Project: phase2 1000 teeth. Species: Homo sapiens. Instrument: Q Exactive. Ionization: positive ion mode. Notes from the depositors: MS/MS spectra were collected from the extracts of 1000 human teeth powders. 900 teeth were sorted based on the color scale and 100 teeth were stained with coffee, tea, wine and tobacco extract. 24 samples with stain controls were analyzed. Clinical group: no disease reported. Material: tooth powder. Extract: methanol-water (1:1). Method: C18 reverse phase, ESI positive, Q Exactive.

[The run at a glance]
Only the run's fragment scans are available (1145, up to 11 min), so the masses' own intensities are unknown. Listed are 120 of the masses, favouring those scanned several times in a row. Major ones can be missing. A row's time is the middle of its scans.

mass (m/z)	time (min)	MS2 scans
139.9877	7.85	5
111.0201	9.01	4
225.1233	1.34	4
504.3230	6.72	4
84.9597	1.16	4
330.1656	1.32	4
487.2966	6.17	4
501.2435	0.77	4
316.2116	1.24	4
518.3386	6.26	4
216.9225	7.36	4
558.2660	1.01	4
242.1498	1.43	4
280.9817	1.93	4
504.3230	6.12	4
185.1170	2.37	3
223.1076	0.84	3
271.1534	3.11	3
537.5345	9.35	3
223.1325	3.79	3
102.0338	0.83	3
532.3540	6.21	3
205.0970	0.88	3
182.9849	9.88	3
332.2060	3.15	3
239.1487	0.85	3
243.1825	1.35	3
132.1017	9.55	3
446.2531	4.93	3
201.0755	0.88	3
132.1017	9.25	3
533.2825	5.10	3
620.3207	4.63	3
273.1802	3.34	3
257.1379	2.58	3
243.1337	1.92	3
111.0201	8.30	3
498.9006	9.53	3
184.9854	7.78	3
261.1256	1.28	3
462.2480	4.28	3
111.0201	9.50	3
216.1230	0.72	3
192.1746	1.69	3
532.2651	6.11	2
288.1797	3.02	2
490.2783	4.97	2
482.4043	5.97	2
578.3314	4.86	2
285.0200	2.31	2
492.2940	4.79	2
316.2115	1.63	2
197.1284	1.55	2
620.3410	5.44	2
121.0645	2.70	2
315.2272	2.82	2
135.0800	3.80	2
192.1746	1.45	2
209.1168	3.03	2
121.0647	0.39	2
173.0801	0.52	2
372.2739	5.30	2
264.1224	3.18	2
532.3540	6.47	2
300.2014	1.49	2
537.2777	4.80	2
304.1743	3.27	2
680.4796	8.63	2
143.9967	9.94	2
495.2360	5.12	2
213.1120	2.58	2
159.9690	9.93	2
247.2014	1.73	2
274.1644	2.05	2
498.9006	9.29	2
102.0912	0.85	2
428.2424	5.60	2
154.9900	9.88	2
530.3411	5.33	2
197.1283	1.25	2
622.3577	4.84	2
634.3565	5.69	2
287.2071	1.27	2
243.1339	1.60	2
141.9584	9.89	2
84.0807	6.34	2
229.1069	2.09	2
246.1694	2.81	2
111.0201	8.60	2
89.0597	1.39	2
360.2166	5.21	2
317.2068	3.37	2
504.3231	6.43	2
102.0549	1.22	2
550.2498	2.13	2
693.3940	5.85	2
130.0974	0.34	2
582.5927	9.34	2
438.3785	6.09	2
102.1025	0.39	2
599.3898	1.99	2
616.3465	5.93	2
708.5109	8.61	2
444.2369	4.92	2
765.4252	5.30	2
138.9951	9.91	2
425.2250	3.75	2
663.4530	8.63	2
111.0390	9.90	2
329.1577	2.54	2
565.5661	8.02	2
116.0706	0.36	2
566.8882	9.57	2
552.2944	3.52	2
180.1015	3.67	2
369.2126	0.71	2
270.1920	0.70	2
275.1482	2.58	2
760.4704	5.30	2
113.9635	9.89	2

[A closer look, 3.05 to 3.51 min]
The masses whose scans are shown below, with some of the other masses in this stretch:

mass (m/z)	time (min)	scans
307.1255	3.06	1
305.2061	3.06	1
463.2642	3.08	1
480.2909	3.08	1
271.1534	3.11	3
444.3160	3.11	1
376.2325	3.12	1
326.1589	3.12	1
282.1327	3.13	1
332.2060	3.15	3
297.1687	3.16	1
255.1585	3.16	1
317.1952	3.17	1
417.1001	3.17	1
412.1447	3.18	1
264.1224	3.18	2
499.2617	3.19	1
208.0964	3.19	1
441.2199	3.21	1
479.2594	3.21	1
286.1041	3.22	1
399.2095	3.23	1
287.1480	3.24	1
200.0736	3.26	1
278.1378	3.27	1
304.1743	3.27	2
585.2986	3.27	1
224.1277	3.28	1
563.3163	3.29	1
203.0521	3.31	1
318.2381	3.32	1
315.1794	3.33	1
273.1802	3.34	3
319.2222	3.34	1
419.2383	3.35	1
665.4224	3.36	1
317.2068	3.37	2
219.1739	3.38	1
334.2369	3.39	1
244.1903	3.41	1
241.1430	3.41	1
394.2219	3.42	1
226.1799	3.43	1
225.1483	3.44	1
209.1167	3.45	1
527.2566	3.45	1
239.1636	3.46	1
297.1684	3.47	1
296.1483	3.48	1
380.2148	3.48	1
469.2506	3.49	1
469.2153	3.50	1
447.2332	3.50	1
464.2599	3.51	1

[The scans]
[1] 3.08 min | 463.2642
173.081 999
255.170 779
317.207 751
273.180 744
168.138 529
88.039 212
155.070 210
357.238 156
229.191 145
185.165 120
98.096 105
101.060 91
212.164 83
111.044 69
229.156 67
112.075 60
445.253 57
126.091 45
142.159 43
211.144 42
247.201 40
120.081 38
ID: C21H39N2O9+; most likely C21H38N2O9 as [M+H]+. No structure assigned. (p = 0.95).
Fragment ions: 445.253 C21H37N2O8+; 357.238 C18H33N2O5+; 317.207 C15H29N2O5+; 273.180 C13H25N2O4+; 255.170 C13H23N2O3+; 247.201 C12H27N2O3+; 229.191 C12H25N2O2+; 212.164 C12H22NO2+; 211.144 C11H19N2O2+; 185.165 C10H21N2O+; 173.081 C8H13O4+; 168.138 C10H18NO+; 155.070 C8H11O3+; 142.159 C9H20N+; 126.091 C7H12NO+; 112.075 C6H10NO+; 111.044 C6H7O2+; 101.060 C5H9O2+; 98.096 C6H12N+; 88.039 C3H6NO2+

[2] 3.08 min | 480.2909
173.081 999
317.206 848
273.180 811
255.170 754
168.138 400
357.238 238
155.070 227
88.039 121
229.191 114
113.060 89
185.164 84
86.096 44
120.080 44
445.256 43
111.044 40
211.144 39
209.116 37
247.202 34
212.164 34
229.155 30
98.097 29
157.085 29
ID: Elutes with scan 1, and the two masses fit one molecule, C21H38N2O9, as [M+H]+ there and [M+NH4]+ here. That would make the ion C21H42N3O9+.
Fragment ions: 445.256 C21H37N2O8+; 357.238 C18H33N2O5+; 317.206 C15H29N2O5+; 273.180 C13H25N2O4+; 255.170 C13H23N2O3+; 229.191 C12H25N2O2+; 185.164 C10H21N2O+; 173.081 C8H13O4+; 168.138 C10H18NO+; 155.070 C8H11O3+; 120.080 C8H10N+; 113.060 C6H9O2+; 88.039 C3H6NO2+; 86.096 C5H12N+

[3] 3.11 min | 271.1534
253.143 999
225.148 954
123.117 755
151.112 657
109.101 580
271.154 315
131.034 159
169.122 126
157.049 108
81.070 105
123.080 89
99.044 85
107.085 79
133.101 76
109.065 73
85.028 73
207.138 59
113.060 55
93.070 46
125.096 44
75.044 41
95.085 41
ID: Composition C14H23O5+; not identified further. (p = 0.99).
Fragment ions: 271.154 precursor; 253.143 C14H21O4+; 225.148 C13H21O3+; 207.138 C13H19O2+; 169.122 C10H17O2+; 157.049 C7H9O4+; 151.112 C10H15O+; 133.101 C10H13+; 131.034 C5H7O4+; 125.096 C8H13O+; 123.117 C9H15+; 123.080 C8H11O+; 113.060 C6H9O2+; 109.101 C8H13+; 109.065 C7H9O+; 107.085 C8H11+; 99.044 C5H7O2+; 95.085 C7H11+; 93.070 C7H9+; 85.028 C4H5O2+; 81.070 C6H9+; 75.044 C3H7O2+

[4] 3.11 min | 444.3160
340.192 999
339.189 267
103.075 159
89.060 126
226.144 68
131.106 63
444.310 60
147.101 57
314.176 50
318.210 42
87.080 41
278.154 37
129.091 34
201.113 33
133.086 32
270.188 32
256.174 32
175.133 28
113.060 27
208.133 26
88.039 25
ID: Small ions: 147.101 C7H15O3+, 131.106 C7H15O2+, 103.075 C5H11O2+, 89.060 C4H9O2+.

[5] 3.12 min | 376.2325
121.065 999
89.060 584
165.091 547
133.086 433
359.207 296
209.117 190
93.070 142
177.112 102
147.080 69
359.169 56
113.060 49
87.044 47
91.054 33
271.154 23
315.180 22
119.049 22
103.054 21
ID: [M+NH4]+ of C18H30O7, probably OCCOCCOCCOCCOCCOCCOc1ccccc1. (p = 0.78). Likely class: Phenol ethers.
Fragment ions: 359.207 C18H31O7+; 177.112 C8H17O4+ (piece *CCOCCOCCOCCO); 165.091 C10H13O2+ (piece *CCOCCOc1ccccc1); 147.080 C10H11O+; 133.086 C6H13O3+ (piece *CCOCCOCCO); 121.065 C8H9O+ (piece *CCOc1ccccc1); 113.060 C6H9O2+; 93.070 C7H9+; 89.060 C4H9O2+ (piece *CCOCCO); 87.044 C4H7O2+
Structure candidates for C18H30O7 [M+NH4]+, most likely first: 0.78 OCCOCCOCCOCCOCCOCCOc1ccccc1; 0.22 other

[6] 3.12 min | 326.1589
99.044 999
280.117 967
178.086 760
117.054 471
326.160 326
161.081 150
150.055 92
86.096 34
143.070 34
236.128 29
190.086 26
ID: Composition C16H24NO6+; not identified further. (p = 0.99). Likely class: Benzene and substituted derivatives.
Fragment ions: 326.160 precursor; 280.117 C14H18NO5+; 178.086 C10H12NO2+; 161.081 C7H13O4+; 150.055 C8H8NO2+; 117.054 C5H9O3+; 99.044 C5H7O2+

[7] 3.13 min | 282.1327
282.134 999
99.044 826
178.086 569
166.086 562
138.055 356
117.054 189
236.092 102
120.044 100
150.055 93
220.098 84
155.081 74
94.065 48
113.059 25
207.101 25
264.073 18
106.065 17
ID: C14H20NO5+; most likely C14H19NO5 as [M+H]+. No structure assigned. (p = 0.88).
Fragment ions: 282.134 precursor; 236.092 C12H14NO4+; 220.098 C12H14NO3+; 178.086 C10H12NO2+; 166.086 C9H12NO2+; 150.055 C8H8NO2+; 138.055 C7H8NO2+; 120.044 C7H6NO+; 117.054 C5H9O3+; 99.044 C5H7O2+; 94.065 C6H8N+

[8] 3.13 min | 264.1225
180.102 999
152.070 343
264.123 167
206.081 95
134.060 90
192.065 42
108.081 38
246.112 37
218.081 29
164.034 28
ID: C14H18NO4+; most likely C14H17NO4 as [M+H]+. No structure assigned. (p = 1.00). Likely class: Benzene and substituted derivatives.
Fragment ions: 264.123 precursor; 206.081 C11H12NO3+; 192.065 C10H10NO3+; 180.102 C10H14NO2+; 152.070 C8H10NO2+; 134.060 C8H8NO+
Structure candidates for C14H17NO4 [M+H]+, most likely first: 0.13 CCOC(=O)c1ccc(N(C)C(=O)CC(C)=O)cc1 (in silico); 0.87 other

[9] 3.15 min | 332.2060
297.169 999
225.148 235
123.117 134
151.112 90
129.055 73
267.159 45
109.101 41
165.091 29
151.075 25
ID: Composition C16H30NO6+; not identified further. (p = 1.00).
Fragment ions: 297.169 C16H25O5+; 267.159 C15H23O4+; 225.148 C13H21O3+; 151.112 C10H15O+; 129.055 C6H9O3+; 123.117 C9H15+; 109.101 C8H13+

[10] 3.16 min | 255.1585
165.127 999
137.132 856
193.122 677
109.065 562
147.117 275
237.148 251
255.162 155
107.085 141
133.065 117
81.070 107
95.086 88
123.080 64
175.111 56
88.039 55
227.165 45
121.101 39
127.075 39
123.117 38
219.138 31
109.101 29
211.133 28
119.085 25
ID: Composition C14H23O4+; not identified further. (p = 1.00).
Fragment ions: 255.162 precursor; 237.148 C14H21O3+; 227.165 C13H23O3+; 193.122 C12H17O2+; 175.111 C12H15O+; 165.127 C11H17O+; 147.117 C11H15+; 137.132 C10H17+; 133.065 C9H9O+; 123.080 C8H11O+; 109.065 C7H9O+; 107.085 C8H11+; 95.086 C7H11+; 81.070 C6H9+

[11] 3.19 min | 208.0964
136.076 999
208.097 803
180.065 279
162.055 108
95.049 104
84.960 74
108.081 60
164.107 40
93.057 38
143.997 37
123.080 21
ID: C11H14NO3+; most likely C11H13NO3 as [M+H]+. No structure assigned. (p = 0.75).
Fragment ions: 208.097 precursor; 180.065 C9H10NO3+; 164.107 C10H14NO+; 162.055 C9H8NO2+; 136.076 C8H10NO+; 108.081 C7H10N+; 95.049 C6H7O+
Structure candidates for C11H13NO3 [M+H]+, most likely first: 0.29 ethyl 4-[formyl(methyl)amino]benzoate, CCOC(=O)c1ccc(N(C)C=O)cc1; 0.04 ethyl N-(4-formylphenyl)-N-methylcarbamate, CCOC(=O)N(C)c1ccc(C=O)cc1; 0.67 other

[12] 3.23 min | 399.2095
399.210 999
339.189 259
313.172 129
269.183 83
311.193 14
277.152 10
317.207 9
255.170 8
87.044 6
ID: C17H32N2NaO7+; most likely C17H32N2O7 as [M+Na]+. No structure assigned. (p = 0.93). Likely class: Carboxylic acids and derivatives.
Fragment ions: 399.210 precursor; 339.189 C15H28N2NaO5+; 313.172 C13H26N2NaO5+; 311.193 C14H28N2NaO4+; 269.183 C12H26N2NaO3+

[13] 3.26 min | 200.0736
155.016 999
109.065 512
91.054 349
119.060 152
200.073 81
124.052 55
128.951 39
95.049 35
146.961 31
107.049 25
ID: Composition C9H14NO2S+; not identified further. (p = 1.00). Likely class: Benzene and substituted derivatives.
Fragment ions: 200.073 precursor; 155.016 C7H7O2S+; 109.065 C7H9O+; 91.054 C7H7+

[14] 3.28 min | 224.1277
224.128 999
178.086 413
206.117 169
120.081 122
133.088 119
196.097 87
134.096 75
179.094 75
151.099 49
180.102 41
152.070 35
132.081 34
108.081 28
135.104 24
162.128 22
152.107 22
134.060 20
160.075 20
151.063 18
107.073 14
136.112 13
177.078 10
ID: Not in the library, but it fragments like 2-(N-Ethyl-m-toluidino)ethanol (CCN(CCO)c1cccc(C)c1) offset by +43.9898 = +CO2. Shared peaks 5, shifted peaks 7. That gives C12H17NO3 ([M+H]+). Treat the relationship as a lead only.
Fragment ions: 224.128 precursor; 206.117 C12H16NO2+; 196.097 C10H14NO3+; 180.102 C10H14NO2+; 179.094 C10H13NO2+•; 178.086 C10H12NO2+; 162.128 C11H16N+; 152.107 C9H14NO+; 152.070 C8H10NO2+; 151.099 C9H13NO+•; 136.112 C9H14N+; 134.096 C9H12N+; 132.081 C9H10N+; 120.081 C8H10N+; 108.081 C7H10N+

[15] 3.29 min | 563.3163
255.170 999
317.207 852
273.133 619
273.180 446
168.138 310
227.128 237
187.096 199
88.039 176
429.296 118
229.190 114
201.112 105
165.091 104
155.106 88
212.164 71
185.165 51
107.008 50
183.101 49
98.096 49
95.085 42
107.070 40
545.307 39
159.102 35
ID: Ranked ion formulas (unconfirmed): C26H47N2O11+, score 0.76. If right, neutral C26H46N2O11, [M+H]+. If C26H47N2O11+: fragment formulas: 429.296 C22H41N2O6+, 317.207 C15H29N2O5+, 273.180 C13H25N2O4+, 273.133 C13H21O6+, 255.170 C13H23N2O3+, 229.190 C12H25N2O2+, 227.128 C12H19O4+, 212.164 C12H22NO2+, 201.112 C10H17O4+, 187.096 C9H15O4+, 185.165 C10H21N2O+, 183.101 C10H15O3+, 168.138 C10H18NO+, 165.091 C10H13O2+, 155.106 C9H15O2+, 107.070 C4H11O3+, 98.096 C6H12N+, 95.085 C7H11+, 88.039 C3H6NO2+.

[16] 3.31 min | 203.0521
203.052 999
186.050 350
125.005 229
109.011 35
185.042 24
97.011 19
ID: Neutral formula C12H10OS ([M+H]+); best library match Diphenylsulfoxide, SMILES O=S(c1ccccc1)c1ccccc1.
Fragment ions: 203.052 precursor; 186.050 C12H10S+•; 185.042 C12H9S+; 125.005 C6H5OS+ (piece *S(=O)c1ccccc1); 109.011 C6H5S+; 97.011 C5H5S+

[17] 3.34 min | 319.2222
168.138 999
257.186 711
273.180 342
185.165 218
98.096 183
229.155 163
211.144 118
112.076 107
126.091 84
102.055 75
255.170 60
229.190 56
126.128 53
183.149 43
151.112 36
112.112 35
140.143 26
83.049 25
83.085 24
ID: C15H31N2O5+; most likely C15H30N2O5 as [M+H]+. No structure assigned. (p = 0.95). Likely class: Carboxylic acids and derivatives.
Fragment ions: 273.180 C13H25N2O4+; 257.186 C13H25N2O3+; 255.170 C13H23N2O3+; 229.155 C11H21N2O3+; 185.165 C10H21N2O+; 183.149 C10H19N2O+; 168.138 C10H18NO+; 126.128 C8H16N+; 126.091 C7H12NO+; 112.076 C6H10NO+; 102.055 C4H8NO2+; 98.096 C6H12N+

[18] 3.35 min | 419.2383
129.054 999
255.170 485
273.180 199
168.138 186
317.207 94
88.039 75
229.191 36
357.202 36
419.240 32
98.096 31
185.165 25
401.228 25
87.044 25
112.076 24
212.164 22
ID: C19H35N2O8+; most likely C19H34N2O8 as [M+H]+. No structure assigned. (p = 0.97).
Fragment ions: 419.240 precursor; 317.207 C15H29N2O5+; 273.180 C13H25N2O4+; 255.170 C13H23N2O3+; 168.138 C10H18NO+; 129.054 C6H9O3+; 88.039 C3H6NO2+

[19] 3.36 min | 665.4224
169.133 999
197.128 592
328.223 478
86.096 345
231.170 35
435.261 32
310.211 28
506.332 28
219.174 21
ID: C33H57N6O8+; most likely C33H56N6O8 as [M+H]+. No structure assigned. (p = 0.98).
Fragment ions: 328.223 C16H30N3O4+; 197.128 C10H17N2O2+; 169.133 C9H17N2O+; 86.096 C5H12N+

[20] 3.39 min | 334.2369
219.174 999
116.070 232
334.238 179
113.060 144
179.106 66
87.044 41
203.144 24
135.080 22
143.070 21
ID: C20H32NO3+; most likely C20H31NO3 as [M+H]+. No structure assigned. (p = 0.88).
Fragment ions: 334.238 precursor; 219.174 C15H23O+; 179.106 C11H15O2+; 116.070 C5H10NO2+; 113.060 C6H9O2+; 87.044 C4H7O2+
Structure candidates for C20H31NO3 [M+H]+, most likely first: 0.16 CC(C)(C)c1cc(CN2CCCC2C(=O)O)cc(C(C)(C)C)c1O (in silico); 0.84 other

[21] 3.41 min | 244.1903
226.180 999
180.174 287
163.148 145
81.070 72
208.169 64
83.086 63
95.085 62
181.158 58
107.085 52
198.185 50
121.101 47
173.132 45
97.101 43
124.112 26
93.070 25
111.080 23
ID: C13H26NO3+; most likely C13H25NO3 as [M+H]+. No structure assigned. (p = 0.99). Likely class: Fatty Acyls.
Fragment ions: 226.180 C13H24NO2+; 208.169 C13H22NO+; 198.185 C12H24NO+; 181.158 C12H21O+; 180.174 C12H22N+; 173.132 C13H17+; 163.148 C12H19+; 121.101 C9H13+; 107.085 C8H11+; 97.101 C7H13+; 95.085 C7H11+; 83.086 C6H11+; 81.070 C6H9+
Structure candidates for C13H25NO3 [M+H]+, most likely first: 0.21 13-amino-13-oxotridecanoic acid, NC(=O)CCCCCCCCCCCC(=O)O (in silico); 0.79 other

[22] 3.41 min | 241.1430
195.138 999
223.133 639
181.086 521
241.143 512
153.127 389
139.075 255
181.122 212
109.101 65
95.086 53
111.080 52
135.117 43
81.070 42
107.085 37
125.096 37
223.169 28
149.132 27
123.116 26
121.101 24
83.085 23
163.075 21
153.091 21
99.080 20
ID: C13H21O4+; most likely C13H20O4 as [M+H]+. No structure assigned. (p = 0.93).
Fragment ions: 241.143 precursor; 223.133 C13H19O3+; 195.138 C12H19O2+; 181.122 C11H17O2+; 181.086 C10H13O3+; 153.127 C10H17O+; 139.075 C8H11O2+; 135.117 C10H15+; 111.080 C7H11O+; 109.101 C8H13+; 95.086 C7H11+; 81.070 C6H9+

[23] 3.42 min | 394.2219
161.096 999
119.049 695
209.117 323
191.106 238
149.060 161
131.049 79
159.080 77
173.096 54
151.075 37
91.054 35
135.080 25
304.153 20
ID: Composition C21H32NO6+; not identified further. (p = 0.99). Likely class: Benzene and substituted derivatives.
Fragment ions: 209.117 C12H17O3+; 191.106 C12H15O2+; 173.096 C12H13O+; 161.096 C11H13O+; 159.080 C11H11O+; 149.060 C9H9O2+; 131.049 C9H7O+; 119.049 C8H7O+

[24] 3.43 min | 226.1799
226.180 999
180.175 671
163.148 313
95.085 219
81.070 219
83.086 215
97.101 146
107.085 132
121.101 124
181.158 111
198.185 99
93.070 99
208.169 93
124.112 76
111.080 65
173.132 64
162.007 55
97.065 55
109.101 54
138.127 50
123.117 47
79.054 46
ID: Appears at about the same time as scan 21, and together they fit one molecule, C13H25NO3, as [M+H]+ there and [M+H-H2O]+ here. So this ion is probably C13H24NO2+.
Fragment ions: 226.180 precursor; 208.169 C13H22NO+; 181.158 C12H21O+; 180.175 C12H22N+; 173.132 C13H17+; 163.148 C12H19+; 138.127 C9H16N+; 124.112 C8H14N+; 123.117 C9H15+; 121.101 C9H13+; 111.080 C7H11O+; 109.101 C8H13+; 107.085 C8H11+; 97.101 C7H13+; 97.065 C6H9O+; 95.085 C7H11+; 93.070 C7H9+; 83.086 C6H11+; 81.070 C6H9+; 79.054 C6H7+

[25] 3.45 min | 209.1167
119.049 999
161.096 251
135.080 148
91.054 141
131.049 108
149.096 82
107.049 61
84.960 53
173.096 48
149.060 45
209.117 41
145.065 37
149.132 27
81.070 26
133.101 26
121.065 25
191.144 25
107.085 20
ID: Composition C12H17O3+; not identified further. (p = 1.00).
Fragment ions: 209.117 precursor; 173.096 C12H13O+; 161.096 C11H13O+; 149.096 C10H13O+; 149.060 C9H9O2+; 135.080 C9H11O+; 131.049 C9H7O+; 119.049 C8H7O+; 107.049 C7H7O+; 91.054 C7H7+

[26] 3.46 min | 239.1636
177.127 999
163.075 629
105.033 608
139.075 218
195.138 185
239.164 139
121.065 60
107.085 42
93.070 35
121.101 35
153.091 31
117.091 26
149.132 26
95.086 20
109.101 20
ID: Composition C14H23O3+; not identified further. (p = 0.99).
Fragment ions: 239.164 precursor; 195.138 C12H19O2+; 177.127 C12H17O+; 139.075 C8H11O2+; 121.065 C8H9O+; 107.085 C8H11+; 105.033 C7H5O+

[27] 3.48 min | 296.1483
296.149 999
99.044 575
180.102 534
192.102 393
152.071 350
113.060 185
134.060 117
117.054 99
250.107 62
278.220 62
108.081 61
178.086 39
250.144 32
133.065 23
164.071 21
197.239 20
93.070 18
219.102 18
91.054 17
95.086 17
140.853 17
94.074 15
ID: Best ion formula, uncertain: C15H22NO5+. (p = 0.53).
Fragment ions: 296.149 precursor; 250.144 C14H20NO3+; 250.107 C13H16NO4+; 192.102 C11H14NO2+; 180.102 C10H14NO2+; 178.086 C10H12NO2+; 152.071 C8H10NO2+; 134.060 C8H8NO+; 117.054 C5H9O3+; 113.060 C6H9O2+; 108.081 C7H10N+; 99.044 C5H7O2+

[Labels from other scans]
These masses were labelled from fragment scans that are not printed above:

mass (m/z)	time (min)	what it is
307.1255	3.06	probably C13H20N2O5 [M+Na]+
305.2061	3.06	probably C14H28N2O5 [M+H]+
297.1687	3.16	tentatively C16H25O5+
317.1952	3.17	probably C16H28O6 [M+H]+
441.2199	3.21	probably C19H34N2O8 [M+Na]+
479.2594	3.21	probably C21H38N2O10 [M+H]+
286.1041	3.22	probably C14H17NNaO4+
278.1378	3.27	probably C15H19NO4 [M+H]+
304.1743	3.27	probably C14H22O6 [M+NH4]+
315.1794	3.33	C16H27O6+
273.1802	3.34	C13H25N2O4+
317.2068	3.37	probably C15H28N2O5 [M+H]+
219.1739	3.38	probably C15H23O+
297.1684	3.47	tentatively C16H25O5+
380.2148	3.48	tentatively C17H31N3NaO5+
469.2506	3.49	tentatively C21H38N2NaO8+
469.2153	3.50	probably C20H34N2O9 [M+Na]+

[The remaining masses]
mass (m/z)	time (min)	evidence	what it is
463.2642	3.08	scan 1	probably C21H38N2O9 [M+H]+
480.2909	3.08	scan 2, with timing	probably [M+NH4]+ of the molecule that gives 463.2642 (C21H38N2O9)
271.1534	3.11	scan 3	C14H23O5+
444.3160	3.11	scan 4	not assigned
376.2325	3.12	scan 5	likely OCCOCCOCCOCCOCCOCCOc1ccccc1, C18H30O7 [M+NH4]+, usually a lab contaminant
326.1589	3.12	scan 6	C16H24NO6+
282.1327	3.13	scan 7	probably C14H19NO5 [M+H]+
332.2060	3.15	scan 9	C16H30NO6+
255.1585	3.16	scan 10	C14H23O4+
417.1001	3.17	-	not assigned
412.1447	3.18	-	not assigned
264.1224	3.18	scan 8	probably C14H17NO4 [M+H]+
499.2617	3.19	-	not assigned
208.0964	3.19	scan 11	probably C11H13NO3 [M+H]+
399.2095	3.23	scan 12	probably C17H32N2O7 [M+Na]+
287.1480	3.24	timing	probably [M+H]+ of the molecule that gives 304.1743 (C14H22O6)
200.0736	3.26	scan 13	C9H14NO2S+
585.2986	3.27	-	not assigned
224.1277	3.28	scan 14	probably C12H17NO3 [M+H]+
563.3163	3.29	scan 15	not assigned
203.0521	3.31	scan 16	putatively Diphenylsulfoxide, C12H10OS [M+H]+, usually a lab contaminant
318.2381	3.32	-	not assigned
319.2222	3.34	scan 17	probably C15H30N2O5 [M+H]+
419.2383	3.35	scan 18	probably C19H34N2O8 [M+H]+
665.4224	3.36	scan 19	probably C33H56N6O8 [M+H]+
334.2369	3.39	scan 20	probably C20H31NO3 [M+H]+
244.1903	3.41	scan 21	probably C13H25NO3 [M+H]+
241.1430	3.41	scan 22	probably C13H20O4 [M+H]+
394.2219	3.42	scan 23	C21H32NO6+
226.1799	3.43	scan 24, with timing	probably [M+H-H2O]+ of the molecule that gives 244.1903 (C13H25NO3)
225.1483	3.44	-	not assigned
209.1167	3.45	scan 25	C12H17O3+
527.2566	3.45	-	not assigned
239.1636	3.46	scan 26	C14H23O3+
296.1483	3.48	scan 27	tentatively C15H22NO5+
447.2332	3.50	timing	probably [M+H]+ of the molecule that gives 469.2153 (C20H34N2O9)
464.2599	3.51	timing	probably [M+NH4]+ of the molecule that gives 469.2153 (C20H34N2O9)

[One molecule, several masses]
- At 3.08 min, 2 masses probably come from one molecule, C21H38N2O9: 463.2642 [M+H]+ and 480.2909 [M+NH4]+.
- At 3.27 min, 2 masses probably come from one molecule, C14H22O6: 304.1743 [M+NH4]+ and 287.1480 [M+H]+.
- At 3.41 min, 2 masses probably come from one molecule, C13H25NO3: 244.1903 [M+H]+ and 226.1799 [M+H-H2O]+.
- At 3.50 min, 3 masses probably come from one molecule, C20H34N2O9: 469.2153 [M+Na]+, 447.2332 [M+H]+ and 464.2599 [M+NH4]+.